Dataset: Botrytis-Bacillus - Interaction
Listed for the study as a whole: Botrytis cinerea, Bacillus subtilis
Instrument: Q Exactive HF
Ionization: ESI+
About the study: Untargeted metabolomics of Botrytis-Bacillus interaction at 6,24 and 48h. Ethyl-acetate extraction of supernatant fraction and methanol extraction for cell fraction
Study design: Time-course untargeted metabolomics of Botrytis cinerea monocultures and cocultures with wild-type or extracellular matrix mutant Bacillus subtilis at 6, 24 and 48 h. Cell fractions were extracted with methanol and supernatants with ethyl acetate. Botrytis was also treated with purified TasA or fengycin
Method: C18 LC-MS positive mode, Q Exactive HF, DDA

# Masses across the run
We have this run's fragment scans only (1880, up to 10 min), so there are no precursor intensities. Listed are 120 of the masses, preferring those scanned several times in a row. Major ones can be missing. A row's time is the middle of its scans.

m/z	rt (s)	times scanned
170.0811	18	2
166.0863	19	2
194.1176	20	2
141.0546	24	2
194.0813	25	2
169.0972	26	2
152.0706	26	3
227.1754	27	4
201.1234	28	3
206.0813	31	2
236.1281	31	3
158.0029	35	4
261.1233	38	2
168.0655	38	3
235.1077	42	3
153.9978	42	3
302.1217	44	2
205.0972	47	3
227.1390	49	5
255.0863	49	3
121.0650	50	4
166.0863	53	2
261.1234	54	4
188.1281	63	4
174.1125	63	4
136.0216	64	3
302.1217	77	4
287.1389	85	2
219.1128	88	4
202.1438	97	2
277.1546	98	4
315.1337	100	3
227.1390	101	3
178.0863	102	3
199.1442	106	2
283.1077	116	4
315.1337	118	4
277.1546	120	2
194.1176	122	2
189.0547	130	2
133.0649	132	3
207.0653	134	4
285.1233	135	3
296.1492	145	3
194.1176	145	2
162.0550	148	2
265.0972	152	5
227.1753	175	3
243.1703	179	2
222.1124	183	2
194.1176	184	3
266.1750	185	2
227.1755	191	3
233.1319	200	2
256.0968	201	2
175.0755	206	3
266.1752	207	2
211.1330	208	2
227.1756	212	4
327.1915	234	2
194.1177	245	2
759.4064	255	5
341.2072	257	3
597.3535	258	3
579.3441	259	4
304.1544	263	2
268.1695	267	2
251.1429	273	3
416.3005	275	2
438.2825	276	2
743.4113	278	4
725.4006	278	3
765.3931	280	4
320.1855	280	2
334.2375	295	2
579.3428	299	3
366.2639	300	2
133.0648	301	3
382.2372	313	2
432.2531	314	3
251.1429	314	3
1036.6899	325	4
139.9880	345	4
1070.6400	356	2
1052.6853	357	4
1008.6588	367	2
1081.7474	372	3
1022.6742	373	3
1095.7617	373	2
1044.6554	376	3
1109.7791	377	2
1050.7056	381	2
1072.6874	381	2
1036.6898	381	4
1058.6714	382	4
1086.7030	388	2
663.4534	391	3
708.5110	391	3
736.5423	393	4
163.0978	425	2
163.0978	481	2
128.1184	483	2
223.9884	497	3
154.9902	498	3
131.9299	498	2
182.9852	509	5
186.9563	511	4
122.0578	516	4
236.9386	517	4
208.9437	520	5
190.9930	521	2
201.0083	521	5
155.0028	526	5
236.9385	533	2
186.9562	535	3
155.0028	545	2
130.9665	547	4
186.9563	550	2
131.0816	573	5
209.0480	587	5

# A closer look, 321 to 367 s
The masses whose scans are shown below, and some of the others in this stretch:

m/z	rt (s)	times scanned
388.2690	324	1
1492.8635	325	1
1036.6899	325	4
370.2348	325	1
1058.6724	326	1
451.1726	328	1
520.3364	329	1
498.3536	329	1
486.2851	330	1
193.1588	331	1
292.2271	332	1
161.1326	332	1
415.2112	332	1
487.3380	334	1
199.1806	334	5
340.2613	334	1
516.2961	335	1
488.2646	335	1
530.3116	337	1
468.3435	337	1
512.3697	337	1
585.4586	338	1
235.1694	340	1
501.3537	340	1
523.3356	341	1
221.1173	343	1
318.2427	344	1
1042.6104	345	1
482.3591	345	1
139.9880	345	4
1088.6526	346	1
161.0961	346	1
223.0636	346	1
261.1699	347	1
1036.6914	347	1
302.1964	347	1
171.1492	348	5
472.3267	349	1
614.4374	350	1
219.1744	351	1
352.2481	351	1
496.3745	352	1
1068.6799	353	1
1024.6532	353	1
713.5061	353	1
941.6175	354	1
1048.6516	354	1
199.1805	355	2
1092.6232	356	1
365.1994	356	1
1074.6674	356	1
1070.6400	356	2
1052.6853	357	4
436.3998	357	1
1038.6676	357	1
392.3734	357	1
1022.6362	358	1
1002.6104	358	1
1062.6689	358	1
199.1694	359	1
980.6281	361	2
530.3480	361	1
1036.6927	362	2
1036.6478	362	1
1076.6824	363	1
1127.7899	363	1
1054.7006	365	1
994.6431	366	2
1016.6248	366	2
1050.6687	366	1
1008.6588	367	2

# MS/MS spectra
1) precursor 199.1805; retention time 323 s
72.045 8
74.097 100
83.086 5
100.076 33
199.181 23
The ion is C11H23N2O+. Likely class: Organic carbonic acids and derivatives. Possibly formed in the source.
Peaks:
m/z 72.045 C3H6NO+
m/z 74.097 C4H12N+
m/z 83.086 C6H11+
m/z 100.076 C5H10NO+ (C6H13N lost)
m/z 199.181 precursor

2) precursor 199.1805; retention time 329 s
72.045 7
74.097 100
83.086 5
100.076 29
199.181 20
The ion is C11H23N2O+. Possibly formed in the source.
Peaks:
m/z 72.045 C3H6NO+
m/z 74.097 C4H12N+
m/z 83.086 C6H11+
m/z 100.076 C5H10NO+ (C6H13N lost)
m/z 199.181 precursor

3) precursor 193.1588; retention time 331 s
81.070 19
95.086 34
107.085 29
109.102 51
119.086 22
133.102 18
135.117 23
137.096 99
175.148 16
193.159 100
Likely formula C13H20O ([M+H]+, ion C13H21O+).
Chance of each structure for C13H20O [M+H]+:
beta-ionone, CC(=O)C=CC1=C(C)CCCC1(C)C, p=29%
2-methyl-3-(2,6,6-trimethylcyclohex-2-en-1-yl)prop-2-enal, CC(C=O)=CC1C(C)=CCCC1(C)C, p=4%
3a,6-dimethyl-6a-propan-2-yl-3,4-dihydro-1H-pentalen-2-one, CC1=CCC2(C)CC(=O)CC12C(C)C, p=4%
CC(C)=C1CCC2(C)CC(=O)CC12C, p=3%
not listed, p=60%
Peaks:
m/z 81.070 C6H9+
m/z 95.086 C7H11+ (C6H10O lost)
m/z 107.085 C8H11+ (C5H10O lost)
m/z 109.102 C8H13+ (C5H8O lost)
m/z 119.086 C9H11+ (C4H10O lost)
m/z 133.102 C10H13+ (C3H8O lost)
m/z 135.117 C10H15+ (C3H6O lost)
m/z 137.096 C9H13O+ (C4H8 lost)
m/z 175.148 C13H19+ (H2O lost)
m/z 193.159 precursor

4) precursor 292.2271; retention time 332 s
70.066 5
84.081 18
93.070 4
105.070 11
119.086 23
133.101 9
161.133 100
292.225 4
The ion is C18H30NO2+.
Peaks:
m/z 70.066 C4H8N+
m/z 84.081 C5H10N+
m/z 93.070 C7H9+
m/z 105.070 C8H9+
m/z 119.086 C9H11+
m/z 133.101 C10H13+
m/z 161.133 C12H17+
m/z 292.225 precursor

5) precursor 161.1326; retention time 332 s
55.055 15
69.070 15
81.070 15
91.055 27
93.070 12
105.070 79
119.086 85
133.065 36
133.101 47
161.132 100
The ion is C12H17+.
Peaks:
m/z 55.055 C4H7+
m/z 69.070 C5H9+ (C7H8 lost)
m/z 81.070 C6H9+ (C6H8 lost)
m/z 91.055 C7H7+ (C5H10 lost)
m/z 93.070 C7H9+ (C5H8 lost)
m/z 105.070 C8H9+ (C4H8 lost)
m/z 119.086 C9H11+ (C3H6 lost)
m/z 133.101 C10H13+ (C2H4 lost)
m/z 161.132 precursor

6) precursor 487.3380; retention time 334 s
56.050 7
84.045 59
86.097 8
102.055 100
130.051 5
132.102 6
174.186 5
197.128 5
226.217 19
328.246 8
Likely formula C25H46N2O7 ([M+H]+, ion C25H47N2O7+).
Chance of each structure for C25H46N2O7 [M+H]+:
Gageotetrin A, CCC(C)CCCCCCCC(O)CC(=O)NC(CCC(=O)O)C(=O)NC(CC(C)C)C(=O)O, p=13%
CCCCCCCCCCCC(O)CC(=O)NC(CCC(=O)O)C(=O)NC(CC(C)C)C(=O)O (in silico), p=6%
CCCCCCCCCCCC(O)CC(=O)NC(CCC(=O)O)C(=O)NC(C(=O)O)C(C)CC (in silico), p=3%
not listed, p=78%
Peaks:
m/z 56.050 C3H6N+
m/z 84.045 C4H6NO+
m/z 86.097 C5H12N+
m/z 102.055 C4H8NO2+
m/z 130.051 C5H8NO3+
m/z 132.102 C6H14NO2+
m/z 174.186 C10H24NO+
m/z 197.128 C10H17N2O2+
m/z 226.217 C14H28NO+

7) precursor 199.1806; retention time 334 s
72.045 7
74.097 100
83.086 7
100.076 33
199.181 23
The ion is C11H23N2O+. Possibly formed in the source.
Peaks:
m/z 72.045 C3H6NO+
m/z 74.097 C4H12N+
m/z 83.086 C6H11+
m/z 100.076 C5H10NO+ (C6H13N lost)
m/z 199.181 precursor

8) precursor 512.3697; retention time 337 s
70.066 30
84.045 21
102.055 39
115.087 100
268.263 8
The ion is C27H50N3O6+.
Peaks:
m/z 70.066 C4H8N+
m/z 84.045 C4H6NO+
m/z 102.055 C4H8NO2+
m/z 115.087 C5H11N2O+
m/z 268.263 C17H34NO+

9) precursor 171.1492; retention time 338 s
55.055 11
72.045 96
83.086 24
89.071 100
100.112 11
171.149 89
Likely formula C9H18N2O ([M+H]+, ion C9H19N2O+).
Chance of each structure for C9H18N2O [M+H]+:
3-Cyclohexyl-1,1-dimethylurea, CN(C)C(=O)NC1CCCCC1, p=28%
not listed, p=72%
Peaks:
m/z 55.055 C4H7+
m/z 72.045 C3H6NO+ (C6H13N lost)
m/z 83.086 C6H11+ (C3H8N2O lost)
m/z 89.071 C3H9N2O+ (C6H10 lost)
m/z 100.112 C6H14N+ (C3H5NO lost)
m/z 171.149 precursor

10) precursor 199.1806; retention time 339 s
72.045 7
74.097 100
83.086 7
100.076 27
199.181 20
Likely formula C11H22N2O ([M+H]+, ion C11H23N2O+).
Chance of each structure for C11H22N2O [M+H]+:
3-cyclohexyl-1,1-diethylurea, CCN(CC)C(=O)NC1CCCCC1, p=20%
not listed, p=80%
Peaks:
m/z 72.045 C3H6NO+
m/z 74.097 C4H12N+
m/z 83.086 C6H11+
m/z 100.076 C5H10NO+ (C6H13N lost)
m/z 199.181 precursor

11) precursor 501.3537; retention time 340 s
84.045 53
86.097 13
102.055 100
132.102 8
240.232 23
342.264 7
Likely formula C26H48N2O7 ([M+H]+, ion C26H49N2O7+).
Peaks:
m/z 84.045 C4H6NO+
m/z 86.097 C5H12N+
m/z 102.055 C4H8NO2+
m/z 132.102 C6H14NO2+
m/z 240.232 C15H30NO+
m/z 342.264 C19H36NO4+

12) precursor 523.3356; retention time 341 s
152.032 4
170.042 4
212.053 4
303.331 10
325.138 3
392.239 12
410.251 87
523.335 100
Appears at about the same time as scan 11, and together they fit one molecule, C26H48N2O7, as [M+H]+ there and [M+Na]+ here. That would make the ion C26H48N2NaO7+.
Peaks:
m/z 152.032 C5H7NNaO3+
m/z 170.042 C5H9NNaO4+
m/z 212.053 C7H11NNaO5+
m/z 325.138 C13H22N2NaO6+
m/z 410.251 C20H37NNaO6+
m/z 523.335 precursor

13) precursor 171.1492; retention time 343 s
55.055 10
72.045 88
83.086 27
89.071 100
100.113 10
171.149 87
Likely formula C9H18N2O ([M+H]+, ion C9H19N2O+).
Chance of each structure for C9H18N2O [M+H]+:
3-Cyclohexyl-1,1-dimethylurea, CN(C)C(=O)NC1CCCCC1, p=28%
not listed, p=72%
Peaks:
m/z 55.055 C4H7+
m/z 72.045 C3H6NO+ (C6H13N lost)
m/z 83.086 C6H11+ (C3H8N2O lost)
m/z 89.071 C3H9N2O+ (C6H10 lost)
m/z 100.113 C6H14N+ (C3H5NO lost)
m/z 171.149 precursor

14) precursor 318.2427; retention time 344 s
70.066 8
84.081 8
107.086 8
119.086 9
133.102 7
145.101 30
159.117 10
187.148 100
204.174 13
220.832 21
The ion is C20H32NO2+.
Peaks:
m/z 70.066 C4H8N+
m/z 84.081 C5H10N+
m/z 107.086 C8H11+
m/z 119.086 C9H11+
m/z 133.102 C10H13+
m/z 145.101 C11H13+
m/z 159.117 C12H15+
m/z 187.148 C14H19+

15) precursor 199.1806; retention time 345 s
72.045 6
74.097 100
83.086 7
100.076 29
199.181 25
The ion is C11H23N2O+. Possibly formed in the source.
Peaks:
m/z 72.045 C3H6NO+
m/z 74.097 C4H12N+
m/z 83.086 C6H11+
m/z 100.076 C5H10NO+ (C6H13N lost)
m/z 199.181 precursor

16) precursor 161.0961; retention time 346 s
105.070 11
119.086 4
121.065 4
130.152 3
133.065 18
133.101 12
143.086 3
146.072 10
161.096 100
The ion is C11H13O+.
Peaks:
m/z 105.070 C8H9+ (C3H4O lost)
m/z 119.086 C9H11+ (C2H2O lost)
m/z 121.065 C8H9O+ (C3H4 lost)
m/z 133.065 C9H9O+ (C2H4 lost)
m/z 133.101 C10H13+ (CO lost)
m/z 143.086 C11H11+ (H2O lost)
m/z 146.072 C10H10O+•
m/z 161.096 precursor

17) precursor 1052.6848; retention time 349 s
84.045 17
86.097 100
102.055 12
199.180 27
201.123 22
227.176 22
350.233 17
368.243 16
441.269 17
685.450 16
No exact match. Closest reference: Surfactin B, CC(C)CCCCCCCCC1CC(=O)NC(CCC(=O)O)C(=O)NC(CC(C)C)C(=O)NC(CC(C)C)C(=O)NC(C(C)C)C(=O)NC(CC(=O)O)C(=O)NC(CC(C)C)C(=O)NC(CC(C)C)C(=O)O1 ([M+H]+ 1022.6748), shifted by +30.0106 (+CH2O). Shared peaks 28, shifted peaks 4. So [M+H]+ of C53H93N7O14. Treat the relationship as a lead only.
Peaks:
m/z 84.045 C4H6NO+
m/z 86.097 C5H12N+
m/z 102.055 C4H8NO2+
m/z 199.180 C11H23N2O+
m/z 201.123 C9H17N2O3+
m/z 227.176 C12H23N2O2+
m/z 368.243 C20H34NO5+

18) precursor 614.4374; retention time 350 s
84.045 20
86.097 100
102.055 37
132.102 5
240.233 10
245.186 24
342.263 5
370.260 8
Likely formula C32H59N3O8 ([M+H]+, ion C32H60N3O8+).
Peaks:
m/z 84.045 C4H6NO+
m/z 86.097 C5H12N+
m/z 102.055 C4H8NO2+
m/z 132.102 C6H14NO2+
m/z 240.233 C15H30NO+
m/z 245.186 C12H25N2O3+
m/z 370.260 C20H36NO5+

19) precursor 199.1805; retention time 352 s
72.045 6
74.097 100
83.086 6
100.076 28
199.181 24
The ion is C11H23N2O+. Likely class: Organic carbonic acids and derivatives. Possibly formed in the source.
Peaks:
m/z 72.045 C3H6NO+
m/z 74.097 C4H12N+
m/z 83.086 C6H11+
m/z 100.076 C5H10NO+ (C6H13N lost)
m/z 199.181 precursor

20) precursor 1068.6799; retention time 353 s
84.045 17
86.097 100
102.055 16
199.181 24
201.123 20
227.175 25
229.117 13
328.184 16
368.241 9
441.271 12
Tentative composition C53H94N7O15+.
Peaks:
m/z 84.045 C4H6NO+
m/z 86.097 C5H12N+
m/z 102.055 C4H8NO2+
m/z 199.181 C11H23N2O+
m/z 201.123 C9H17N2O3+
m/z 227.175 C12H23N2O2+
m/z 229.117 C8H15N5O3+•
m/z 368.241 C16H30N7O3+

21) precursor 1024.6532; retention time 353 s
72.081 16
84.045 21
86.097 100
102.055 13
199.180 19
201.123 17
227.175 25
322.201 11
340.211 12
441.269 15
Tentative composition C51H90N7O14+. Another ion of the same compound would help confirm this.
Peaks:
m/z 72.081 C4H10N+
m/z 84.045 C4H6NO+
m/z 86.097 C5H12N+
m/z 102.055 C4H8NO2+
m/z 199.180 C11H23N2O+
m/z 227.175 C12H23N2O2+
m/z 322.201 C16H26N4O3+•
m/z 340.211 C14H26N7O3+

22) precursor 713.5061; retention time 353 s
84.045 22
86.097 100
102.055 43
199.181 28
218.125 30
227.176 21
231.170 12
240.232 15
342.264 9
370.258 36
Likely formula C37H68N4O9 ([M+H]+, ion C37H69N4O9+). Likely class: Carboxylic acids and derivatives.
Chance of each structure for C37H68N4O9 [M+H]+:
Gageotetrin C, CCC(C)CC(C)CCCCC(O)CC(=O)NC(CCC(=O)O)C(=O)NC(CC(C)C)C(=O)NC(CC(C)C)C(=O)NC(CC(C)C)C(=O)O, p=6%
CCC(C)CC(C)CCCCCC(O)CC(=O)NC(CCC(=O)O)C(=O)NC(CC(C)C)C(=O)NC(CC(C)C)C(=O)NC(C(=O)O)C(C)C (in silico), p=4%
CCC(C)CCCCCCCCC(O)CC(=O)NC(CCC(=O)O)C(=O)NC(CC(C)C)C(=O)NC(CC(C)C)C(=O)NC(C(=O)O)C(C)C (in silico), p=3%
not listed, p=87%
Peaks:
m/z 84.045 C4H6NO+
m/z 86.097 C5H12N+
m/z 102.055 C4H8NO2+
m/z 199.181 C11H23N2O+
m/z 227.176 C12H23N2O2+
m/z 231.170 C11H23N2O3+
m/z 240.232 C15H30NO+
m/z 370.258 C18H34N4O4+•

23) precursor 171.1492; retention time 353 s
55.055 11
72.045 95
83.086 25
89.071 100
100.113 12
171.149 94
Likely formula C9H18N2O ([M+H]+, ion C9H19N2O+).
Chance of each structure for C9H18N2O [M+H]+:
3-Cyclohexyl-1,1-dimethylurea, CN(C)C(=O)NC1CCCCC1, p=28%
not listed, p=72%
Peaks:
m/z 55.055 C4H7+
m/z 72.045 C3H6NO+ (C6H13N lost)
m/z 83.086 C6H11+ (C3H8N2O lost)
m/z 89.071 C3H9N2O+ (C6H10 lost)
m/z 100.113 C6H14N+ (C3H5NO lost)
m/z 171.149 precursor

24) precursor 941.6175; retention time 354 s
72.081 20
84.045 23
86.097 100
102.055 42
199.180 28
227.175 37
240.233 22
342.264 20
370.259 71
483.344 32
Likely formula C47H84N6O13 ([M+H]+, ion C47H85N6O13+).
Peaks:
m/z 72.081 C4H10N+
m/z 84.045 C4H6NO+
m/z 86.097 C5H12N+
m/z 102.055 C4H8NO2+
m/z 199.180 C11H23N2O+
m/z 227.175 C12H23N2O2+
m/z 240.233 C15H30NO+
m/z 342.264 C19H36NO4+
m/z 370.259 C20H36NO5+
m/z 483.344 C26H47N2O6+

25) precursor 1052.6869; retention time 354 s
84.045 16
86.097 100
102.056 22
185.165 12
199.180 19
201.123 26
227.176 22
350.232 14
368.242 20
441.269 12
Level 3: related to the [M+H]+ ion of Surfactin B, CC(C)CCCCCCCCC1CC(=O)NC(CCC(=O)O)C(=O)NC(CC(C)C)C(=O)NC(CC(C)C)C(=O)NC(C(C)C)C(=O)NC(CC(=O)O)C(=O)NC(CC(C)C)C(=O)NC(CC(C)C)C(=O)O1, with +CH2O (+30.0106 Da). (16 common, 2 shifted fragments) Likely C53H93N7O14, observed as [M+H]+. Treat the relationship as a lead only.
Peaks:
m/z 84.045 C4H6NO+
m/z 86.097 C5H12N+
m/z 102.056 C4H8NO2+
m/z 185.165 C10H21N2O+
m/z 199.180 C11H23N2O+
m/z 201.123 C9H17N2O3+
m/z 227.176 C12H23N2O2+
m/z 368.242 C16H30N7O3+

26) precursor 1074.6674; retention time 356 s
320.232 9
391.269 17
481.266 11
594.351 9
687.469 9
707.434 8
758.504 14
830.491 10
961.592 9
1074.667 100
Appears at about the same time as scan 17, and the two masses fit one molecule, C53H93N7O14, as [M+H]+ there and [M+Na]+ here. The ion is then C53H93N7NaO14+.
Peaks:
m/z 320.232 C16H31N3NaO2+
m/z 1074.667 precursor

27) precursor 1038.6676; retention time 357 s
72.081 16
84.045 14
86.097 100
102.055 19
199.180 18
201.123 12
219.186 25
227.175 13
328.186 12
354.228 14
Likely formula C52H91N7O14 ([M+H]+, ion C52H92N7O14+).
Chance of each structure for C52H91N7O14 [M+H]+:
CC(C)CC1NC(=O)C(CCC(=O)O)NC(=O)CC(CCCCCCCCCC(C)O)OC(=O)C(CC(C)C)NC(=O)C(CC(C)C)NC(=O)C(CC(=O)O)NC(=O)C(C(C)C)NC(=O)C(CC(C)C)NC1=O (in silico), p=7%
CCC(O)CCCCCCCCC1CC(=O)NC(CCC(=O)O)C(=O)NC(CC(C)C)C(=O)NC(CC(C)C)C(=O)NC(C(C)C)C(=O)NC(CC(=O)O)C(=O)NC(CC(C)C)C(=O)NC(CC(C)C)C(=O)O1 (in silico), p=3%
not listed, p=90%
Peaks:
m/z 72.081 C4H10N+
m/z 84.045 C4H6NO+
m/z 86.097 C5H12N+
m/z 102.055 C4H8NO2+
m/z 199.180 C11H23N2O+
m/z 219.186 C14H23N2+
m/z 328.186 C13H24N6O4+•
m/z 354.228 C19H32NO5+

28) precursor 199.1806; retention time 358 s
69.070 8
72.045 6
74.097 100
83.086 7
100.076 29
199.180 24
The ion is C11H23N2O+. Likely class: Organic carbonic acids and derivatives. Possibly formed in the source.
Peaks:
m/z 69.070 C5H9+
m/z 72.045 C3H6NO+
m/z 74.097 C4H12N+
m/z 83.086 C6H11+
m/z 100.076 C5H10NO+ (C6H13N lost)
m/z 199.180 precursor

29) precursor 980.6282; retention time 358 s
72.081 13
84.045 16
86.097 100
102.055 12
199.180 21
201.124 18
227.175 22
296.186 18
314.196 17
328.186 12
Level 3: related to the [M+H]+ ion of Surfactin B, CC(C)CCCCCCCCC1CC(=O)NC(CCC(=O)O)C(=O)NC(CC(C)C)C(=O)NC(CC(C)C)C(=O)NC(C(C)C)C(=O)NC(CC(=O)O)C(=O)NC(CC(C)C)C(=O)NC(CC(C)C)C(=O)O1, with -C3H6 (-42.0470 Da). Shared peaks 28, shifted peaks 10. Formula C49H85N7O13, [M+H]+. Most simply C3H6 fewer (shorter chain), position undetermined.
Peaks:
m/z 84.045 C4H6NO+
m/z 86.097 C5H12N+
m/z 102.055 C4H8NO2+
m/z 199.180 C11H23N2O+
m/z 201.124 C9H17N2O3+
m/z 227.175 C12H23N2O2+
m/z 296.186 C16H26NO4+
m/z 314.196 C16H28NO5+
m/z 328.186 C13H24N6O4+•

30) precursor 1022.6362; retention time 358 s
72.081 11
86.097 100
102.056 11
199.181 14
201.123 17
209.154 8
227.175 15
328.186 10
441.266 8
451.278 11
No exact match. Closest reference: Surfactin A, CC(C)CCCCCCCC1CC(=O)NC(CCC(=O)O)C(=O)NC(CC(C)C)C(=O)NC(CC(C)C)C(=O)NC(C(C)C)C(=O)NC(CC(=O)O)C(=O)NC(CC(C)C)C(=O)NC(CC(C)C)C(=O)O1 ([M+H]+ 1008.6591), shifted by +13.9793 (+O -H2). 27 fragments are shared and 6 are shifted. Likely C51H87N7O14, observed as [M+H]+. Suggests CH2 oxidized to a carbonyl. The link is tentative.
Peaks:
m/z 86.097 C5H12N+
m/z 102.056 C4H8NO2+
m/z 199.181 C11H23N2O+
m/z 201.123 C9H17N2O3+
m/z 209.154 C13H21O2+
m/z 227.175 C12H23N2O2+
m/z 441.266 C28H33N4O+
m/z 451.278 C19H39N4O8+

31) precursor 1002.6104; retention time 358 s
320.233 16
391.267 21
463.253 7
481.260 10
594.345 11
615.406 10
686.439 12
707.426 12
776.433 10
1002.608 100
Comes out with scan 29, and together they fit one molecule, C49H85N7O13, as [M+H]+ there and [M+Na]+ here. Tentatively CC(C)CCCCCCC1CC(=O)NC(CCC(=O)O)C(=O)NC(CC(C)C)C(=O)NC(CC(C)C)C(=O)NC(C(C)C)C(=O)NC(CC(=O)O)C(=O)NC(CC(C)C)C(=O)NC(C(C)C)C(=O)O1 or a related isomer (C49H85N7O13, [M+Na]+).
Peaks:
m/z 320.233 C18H30N3O2+
m/z 391.267 C16H35N6O5+
m/z 1002.608 precursor

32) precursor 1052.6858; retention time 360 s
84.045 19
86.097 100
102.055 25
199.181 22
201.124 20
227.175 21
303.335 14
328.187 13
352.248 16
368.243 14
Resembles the [M+H]+ spectrum of Surfactin D (CC(C)CCCCCCCCCCC1CC(=O)NC(CCC(=O)O)C(=O)NC(CC(C)C)C(=O)NC(CC(C)C)C(=O)NC(C(C)C)C(=O)NC(CC(=O)O)C(=O)NC(CC(C)C)C(=O)NC(CC(C)C)C(=O)O1, m/z 1050.7061); the precursor differs by +O -CH2. 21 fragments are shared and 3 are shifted. Likely C53H93N7O14, observed as [M+H]+. The scaffold is a hypothesis.
Peaks:
m/z 84.045 C4H6NO+
m/z 86.097 C5H12N+
m/z 102.055 C4H8NO2+
m/z 199.181 C11H23N2O+
m/z 201.124 C9H17N2O3+
m/z 227.175 C12H23N2O2+
m/z 328.187 C15H26N3O5+
m/z 368.243 C20H34NO5+

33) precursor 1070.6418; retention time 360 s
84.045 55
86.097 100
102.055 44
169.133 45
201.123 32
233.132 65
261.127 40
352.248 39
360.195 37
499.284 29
Likely formula C52H91N7O14S ([M+H]+, ion C52H92N7O14S+). This scan alone may not settle the call.
Peaks:
m/z 84.045 C4H6NO+
m/z 86.097 C5H12N+
m/z 102.055 C4H8NO2+
m/z 169.133 C9H17N2O+
m/z 201.123 C9H17N2O3+
m/z 233.132 C10H21N2O2S+
m/z 352.248 C18H32N4O3+•

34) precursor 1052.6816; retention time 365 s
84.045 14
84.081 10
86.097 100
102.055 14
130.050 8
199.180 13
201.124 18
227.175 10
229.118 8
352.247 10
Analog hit: Surfactin D | CC(C)CCCCCCCCCCC1CC(=O)NC(CCC(=O)O)C(=O)NC(CC(C)C)C(=O)NC(CC(C)C)C(=O)NC(C(C)C)C(=O)NC(CC(=O)O)C(=O)NC(CC(C)C)C(=O)NC(CC(C)C)C(=O)O1 | [M+H]+ | delta +1.9793 | +O -CH2. (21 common, 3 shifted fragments) Formula C53H93N7O14, [M+H]+. The scaffold is a hypothesis.
Peaks:
m/z 84.045 C4H6NO+
m/z 86.097 C5H12N+
m/z 102.055 C4H8NO2+
m/z 130.050 C5H8NO3+
m/z 201.124 C9H17N2O3+

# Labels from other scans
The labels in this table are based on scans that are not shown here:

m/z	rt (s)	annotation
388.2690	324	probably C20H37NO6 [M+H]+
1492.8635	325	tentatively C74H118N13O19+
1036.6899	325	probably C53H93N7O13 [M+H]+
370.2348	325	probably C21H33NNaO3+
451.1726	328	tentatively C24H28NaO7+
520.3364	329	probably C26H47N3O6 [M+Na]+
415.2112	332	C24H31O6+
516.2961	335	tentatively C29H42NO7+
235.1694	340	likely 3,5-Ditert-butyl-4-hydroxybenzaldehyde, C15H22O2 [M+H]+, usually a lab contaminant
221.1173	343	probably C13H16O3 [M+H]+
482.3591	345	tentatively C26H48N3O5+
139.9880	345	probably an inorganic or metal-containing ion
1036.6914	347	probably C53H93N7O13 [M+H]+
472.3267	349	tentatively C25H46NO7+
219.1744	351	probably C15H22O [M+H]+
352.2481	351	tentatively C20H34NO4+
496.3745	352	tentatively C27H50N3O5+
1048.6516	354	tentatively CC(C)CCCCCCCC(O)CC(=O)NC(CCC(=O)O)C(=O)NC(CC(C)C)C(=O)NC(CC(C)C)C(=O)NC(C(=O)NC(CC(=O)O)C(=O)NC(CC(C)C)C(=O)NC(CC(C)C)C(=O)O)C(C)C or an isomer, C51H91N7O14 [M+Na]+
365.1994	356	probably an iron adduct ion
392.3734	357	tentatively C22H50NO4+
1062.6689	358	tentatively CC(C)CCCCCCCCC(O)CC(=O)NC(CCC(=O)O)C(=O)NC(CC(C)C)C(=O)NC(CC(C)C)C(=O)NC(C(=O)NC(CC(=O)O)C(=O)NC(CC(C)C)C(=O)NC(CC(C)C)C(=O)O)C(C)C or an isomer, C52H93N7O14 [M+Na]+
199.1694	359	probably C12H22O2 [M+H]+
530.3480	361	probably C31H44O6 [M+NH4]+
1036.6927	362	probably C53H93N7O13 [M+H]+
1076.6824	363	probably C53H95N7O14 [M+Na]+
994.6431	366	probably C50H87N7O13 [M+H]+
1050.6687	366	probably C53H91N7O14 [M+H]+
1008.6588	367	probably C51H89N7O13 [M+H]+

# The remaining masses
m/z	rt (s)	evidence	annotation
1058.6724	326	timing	probably [M+Na]+ of the molecule that gives 1036.6899 (C53H93N7O13)
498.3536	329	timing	probably [M+H]+ of the molecule that gives 520.3364 (C26H47N3O6)
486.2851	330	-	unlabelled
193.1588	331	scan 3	probably C13H20O [M+H]+
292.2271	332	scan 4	C18H30NO2+
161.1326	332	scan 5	C12H17+
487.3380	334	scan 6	probably C25H46N2O7 [M+H]+
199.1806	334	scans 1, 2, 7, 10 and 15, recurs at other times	probably C11H22N2O [M+H]+ (perhaps background, or a peak's tail)
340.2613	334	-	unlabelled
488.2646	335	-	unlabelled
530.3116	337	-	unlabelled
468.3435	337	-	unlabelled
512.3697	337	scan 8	C27H50N3O6+
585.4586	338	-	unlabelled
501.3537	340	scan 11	probably C26H48N2O7 [M+H]+
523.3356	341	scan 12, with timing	probably [M+Na]+ of the molecule that gives 501.3537 (C26H48N2O7)
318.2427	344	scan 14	C20H32NO2+
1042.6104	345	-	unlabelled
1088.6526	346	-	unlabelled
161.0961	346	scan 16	C11H13O+
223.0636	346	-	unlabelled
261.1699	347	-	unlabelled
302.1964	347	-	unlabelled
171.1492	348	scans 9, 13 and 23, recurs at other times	probably C9H18N2O [M+H]+ (perhaps background, or a peak's tail)
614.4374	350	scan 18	probably C32H59N3O8 [M+H]+
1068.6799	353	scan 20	tentatively C53H94N7O15+
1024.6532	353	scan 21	tentatively C51H90N7O14+
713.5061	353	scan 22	probably C37H68N4O9 [M+H]+
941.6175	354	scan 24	probably C47H84N6O13 [M+H]+
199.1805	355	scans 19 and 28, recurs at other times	C11H23N2O+ (perhaps background, or a peak's tail)
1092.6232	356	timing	probably [M+Na]+ of the molecule that gives 1070.6400 (C52H91N7O14S)
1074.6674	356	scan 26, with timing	probably [M+Na]+ of the molecule that gives 1052.6853 (C53H93N7O14)
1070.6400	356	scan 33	probably C52H91N7O14S [M+H]+
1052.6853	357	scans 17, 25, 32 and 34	probably C53H93N7O14 [M+H]+
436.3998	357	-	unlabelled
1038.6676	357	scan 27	probably C52H91N7O14 [M+H]+
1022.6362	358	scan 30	probably C51H87N7O14 [M+H]+
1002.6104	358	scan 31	tentatively CC(C)CCCCCCC1CC(=O)NC(CCC(=O)O)C(=O)NC(CC(C)C)C(=O)NC(CC(C)C)C(=O)NC(C(C)C)C(=O)NC(CC(=O)O)C(=O)NC(CC(C)C)C(=O)NC(C(C)C)C(=O)O1 or an isomer, C49H85N7O13 [M+Na]+
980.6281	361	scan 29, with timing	probably [M+H]+ of the molecule that gives 1002.6104 (C49H85N7O13)
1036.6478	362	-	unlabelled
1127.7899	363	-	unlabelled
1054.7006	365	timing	probably [M+H]+ of the molecule that gives 1076.6824 (C53H95N7O14)
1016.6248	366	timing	probably [M+Na]+ of the molecule that gives 994.6431 (C50H87N7O13)

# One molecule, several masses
- At 325 s, 2 masses probably come from one molecule, C53H93N7O13: 1036.6899 [M+H]+ and 1058.6724 [M+Na]+.
- At 329 s, 2 masses probably come from one molecule, C26H47N3O6: 520.3364 [M+Na]+ and 498.3536 [M+H]+.
- At 340 s, 2 masses probably come from one molecule, C26H48N2O7: 501.3537 [M+H]+ and 523.3356 [M+Na]+.
- At 356 s, 2 masses probably come from one molecule, C52H91N7O14S: 1070.6400 [M+H]+ and 1092.6232 [M+Na]+.
- At 357 s, 2 masses probably come from one molecule, C53H93N7O14: 1052.6853 [M+H]+ and 1074.6674 [M+Na]+.
- At 358 s, 2 masses probably come from one molecule, tentatively CC(C)CCCCCCC1CC(=O)NC(CCC(=O)O)C(=O)NC(CC(C)C)C(=O)NC(CC(C)C)C(=O)NC(C(C)C)C(=O)NC(CC(=O)O)C(=O)NC(CC(C)C)C(=O)NC(C(C)C)C(=O)O1 or an isomer (C49H85N7O13): 1002.6104 [M+Na]+ and 980.6281 [M+H]+.
- At 363 s, 2 masses probably come from one molecule, C53H95N7O14: 1076.6824 [M+Na]+ and 1054.7006 [M+H]+.
- At 366 s, 2 masses probably come from one molecule, C50H87N7O13: 994.6431 [M+H]+ and 1016.6248 [M+Na]+.